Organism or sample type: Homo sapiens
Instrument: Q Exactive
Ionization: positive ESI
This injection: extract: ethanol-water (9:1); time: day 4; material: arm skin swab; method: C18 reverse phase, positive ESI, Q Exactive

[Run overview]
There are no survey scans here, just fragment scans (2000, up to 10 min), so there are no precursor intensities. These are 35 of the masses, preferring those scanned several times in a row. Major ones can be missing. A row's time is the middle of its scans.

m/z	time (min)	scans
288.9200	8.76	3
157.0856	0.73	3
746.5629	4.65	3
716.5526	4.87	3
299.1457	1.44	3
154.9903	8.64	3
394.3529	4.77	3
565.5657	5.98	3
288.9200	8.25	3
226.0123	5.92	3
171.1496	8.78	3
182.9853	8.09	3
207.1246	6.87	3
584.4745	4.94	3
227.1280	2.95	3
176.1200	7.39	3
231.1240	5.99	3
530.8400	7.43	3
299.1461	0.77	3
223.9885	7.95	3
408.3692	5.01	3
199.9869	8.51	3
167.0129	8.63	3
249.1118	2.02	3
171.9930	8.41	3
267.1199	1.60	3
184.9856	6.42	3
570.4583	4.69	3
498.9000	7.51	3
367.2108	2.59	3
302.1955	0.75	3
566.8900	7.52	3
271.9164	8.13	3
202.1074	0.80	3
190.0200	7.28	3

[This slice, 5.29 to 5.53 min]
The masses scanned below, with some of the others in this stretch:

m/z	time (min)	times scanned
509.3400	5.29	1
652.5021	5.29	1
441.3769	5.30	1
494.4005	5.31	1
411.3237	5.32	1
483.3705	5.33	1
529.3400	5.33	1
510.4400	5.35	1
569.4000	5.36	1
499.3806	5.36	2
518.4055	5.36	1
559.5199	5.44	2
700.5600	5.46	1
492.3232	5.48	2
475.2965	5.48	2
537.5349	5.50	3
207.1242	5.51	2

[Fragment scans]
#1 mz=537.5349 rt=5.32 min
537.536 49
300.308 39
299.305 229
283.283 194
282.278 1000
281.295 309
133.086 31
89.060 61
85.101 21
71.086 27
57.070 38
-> Tentatively N-[2-(hexadecanoylamino)ethyl]hexadecanamide, CCCCCCCCCCCCCCCC(=O)NCCNC(=O)CCCCCCCCCCCCCCC or a related isomer (C34H68N2O2, [M+H]+). Likely class: Fatty Acyls.
Peak assignments: 537.536 C34H69N2O2+ precursor | 299.305 C18H39N2O+ | 282.278 C18H36NO+ | 281.295 C18H37N2+

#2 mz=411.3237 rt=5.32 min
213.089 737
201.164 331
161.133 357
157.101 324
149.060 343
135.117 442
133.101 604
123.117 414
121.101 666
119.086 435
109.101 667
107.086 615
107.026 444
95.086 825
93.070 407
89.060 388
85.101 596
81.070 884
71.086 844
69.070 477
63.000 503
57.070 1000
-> The ion is C28H43O2+. This scan alone may not settle the call.
Peak assignments: 201.164 C15H21+ | 161.133 C12H17+ | 157.101 C12H13+ | 149.060 C9H9O2+ | 135.117 C10H15+ | 133.101 C10H13+ | 123.117 C9H15+ | 121.101 C9H13+ | 119.086 C9H11+ | 109.101 C8H13+ | 107.086 C8H11+ | 95.086 C7H11+ | 93.070 C7H9+ | 85.101 C6H13+ | 81.070 C6H9+ | 71.086 C5H11+ | 69.070 C5H9+ | 57.070 C4H9+

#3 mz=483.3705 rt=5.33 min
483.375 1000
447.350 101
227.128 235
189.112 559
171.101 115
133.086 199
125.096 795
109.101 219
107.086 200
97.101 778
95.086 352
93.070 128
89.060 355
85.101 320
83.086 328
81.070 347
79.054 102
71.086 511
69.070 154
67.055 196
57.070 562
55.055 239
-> Losses from the precursor: 2 H2O to 447.350. By mass alone: 109.101 C8H13+, 107.086 C8H11+, 97.101 C7H13+, 95.086 C7H11+, 93.070 C7H9+, 89.060 C4H9O2+, 85.101 C6H13+, 83.086 C6H11+, 81.070 C6H9+, 79.054 C6H7+, 71.086 C5H11+, 69.070 C5H9+, 67.055 C5H7+, 57.070 C4H9+, 55.055 C4H7+. Formula candidates: C28H51O6+ 0.32. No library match.

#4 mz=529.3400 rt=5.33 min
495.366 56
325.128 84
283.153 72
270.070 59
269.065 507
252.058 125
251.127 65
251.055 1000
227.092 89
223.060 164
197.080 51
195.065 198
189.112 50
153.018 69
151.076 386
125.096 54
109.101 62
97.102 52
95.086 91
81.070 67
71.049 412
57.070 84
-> By mass alone: 109.101 C8H13+, 97.102 C7H13+, 95.086 C7H11+, 81.070 C6H9+, 57.070 C4H9+. Formula: undetermined. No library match.

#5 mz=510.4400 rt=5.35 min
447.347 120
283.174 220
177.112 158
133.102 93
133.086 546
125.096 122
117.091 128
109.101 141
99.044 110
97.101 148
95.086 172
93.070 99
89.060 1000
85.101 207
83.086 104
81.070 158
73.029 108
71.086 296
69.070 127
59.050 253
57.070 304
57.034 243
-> Tentatively CCCCCCCCCCCCCCCOCCOCCOCCOCCOCCOCCO or a related isomer (C27H56O7, [M+NH4]+). Likely class: Organooxygen compounds. This scan alone may not settle the call.
Structure candidates for C27H56O7 [M+NH4]+, most likely first: 29% CCCCCCCCCCCCCCCOCCOCCOCCOCCOCCOCCO | 4% CCCCCCCCCCCCOCCOCCOCCOCCOCCOCCOC(C)C | 67% not listed
Peak assignments: 283.174 C12H27O7+ | 133.102 C10H13+ | 125.096 C8H13O+ | 117.091 C6H13O2+ | 109.101 C8H13+ | 99.044 C5H7O2+ | 97.101 C7H13+ | 95.086 C7H11+ | 93.070 C7H9+ | 85.101 C6H13+ | 83.086 C6H11+ | 81.070 C6H9+ | 73.029 C3H5O2+ | 71.086 C5H11+ | 69.070 C5H9+ | 59.050 C3H7O+ | 57.070 C4H9+ | 57.034 C3H5O+

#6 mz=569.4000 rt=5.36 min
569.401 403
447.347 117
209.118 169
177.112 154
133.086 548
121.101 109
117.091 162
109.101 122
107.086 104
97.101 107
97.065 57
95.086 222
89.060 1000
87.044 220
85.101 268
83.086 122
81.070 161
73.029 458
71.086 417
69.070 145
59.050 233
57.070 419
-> By mass alone: 121.101 C9H13+, 109.101 C8H13+, 107.086 C8H11+, 97.101 C7H13+, 95.086 C7H11+, 89.060 C4H9O2+, 87.044 C4H7O2+, 85.101 C6H13+, 83.086 C6H11+, 81.070 C6H9+, 73.029 C3H5O2+, 71.086 C5H11+, 69.070 C5H9+, 59.050 C3H7O+, 57.070 C4H9+. Formula candidates: C30H58NaO8+ 0.11. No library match.

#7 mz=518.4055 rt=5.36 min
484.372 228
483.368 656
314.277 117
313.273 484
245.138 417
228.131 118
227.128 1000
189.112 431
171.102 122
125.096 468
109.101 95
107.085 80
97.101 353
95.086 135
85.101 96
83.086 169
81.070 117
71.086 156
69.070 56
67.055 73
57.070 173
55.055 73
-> Best ion formula, uncertain: C28H56NO7+.
Peak assignments: 483.368 C28H51O6+ (H2O + NH3 lost) | 313.273 C19H37O3+ | 245.138 C12H21O5+ | 227.128 C12H19O4+ | 189.112 C9H17O4+ | 171.102 C9H15O3+ | 125.096 C8H13O+ | 109.101 C8H13+ | 107.085 C8H11+ | 97.101 C7H13+ | 95.086 C7H11+ | 85.101 C6H13+ | 83.086 C6H11+ | 81.070 C6H9+ | 71.086 C5H11+ | 69.070 C5H9+ | 67.055 C5H7+ | 57.070 C4H9+ | 55.055 C4H7+

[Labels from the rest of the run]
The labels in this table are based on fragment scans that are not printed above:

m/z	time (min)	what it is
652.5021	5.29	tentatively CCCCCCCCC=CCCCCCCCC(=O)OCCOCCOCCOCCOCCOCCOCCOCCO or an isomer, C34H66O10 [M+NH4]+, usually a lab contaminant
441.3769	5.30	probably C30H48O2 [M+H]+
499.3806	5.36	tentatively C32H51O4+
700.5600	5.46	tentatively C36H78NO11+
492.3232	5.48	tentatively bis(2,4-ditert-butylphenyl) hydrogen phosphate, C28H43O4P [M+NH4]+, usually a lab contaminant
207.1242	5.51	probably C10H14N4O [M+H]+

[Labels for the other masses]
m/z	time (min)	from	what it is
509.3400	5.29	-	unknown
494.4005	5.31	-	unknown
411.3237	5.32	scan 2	probably C28H43O2+
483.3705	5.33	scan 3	unknown
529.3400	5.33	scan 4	unknown
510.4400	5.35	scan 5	tentatively CCCCCCCCCCCCCCCOCCOCCOCCOCCOCCOCCO or an isomer, C27H56O7 [M+NH4]+, usually a lab contaminant
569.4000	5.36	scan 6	unknown
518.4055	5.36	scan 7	tentatively C28H56NO7+
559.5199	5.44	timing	probably [M+Na]+ of the molecule that gives 537.5349 (tentatively N-[2-(hexadecanoylamino)ethyl]hexadecanamide or an isomer), usually a lab contaminant
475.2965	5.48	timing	probably [M+H]+ of the molecule that gives 492.3232 (C28H43O4P), usually a lab contaminant
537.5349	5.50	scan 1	tentatively N-[2-(hexadecanoylamino)ethyl]hexadecanamide or an isomer, C34H68N2O2 [M+H]+, usually a lab contaminant

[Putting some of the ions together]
- At 5.48 min, 2 masses probably come from one molecule, tentatively bis(2,4-ditert-butylphenyl) hydrogen phosphate (C28H43O4P), usually a lab contaminant: 492.3232 [M+NH4]+ and 475.2965 [M+H]+.
- At 5.50 min, 2 masses probably come from one molecule, tentatively N-[2-(hexadecanoylamino)ethyl]hexadecanamide or an isomer (C34H68N2O2), usually a lab contaminant: 537.5349 [M+H]+ and 559.5199 [M+Na]+.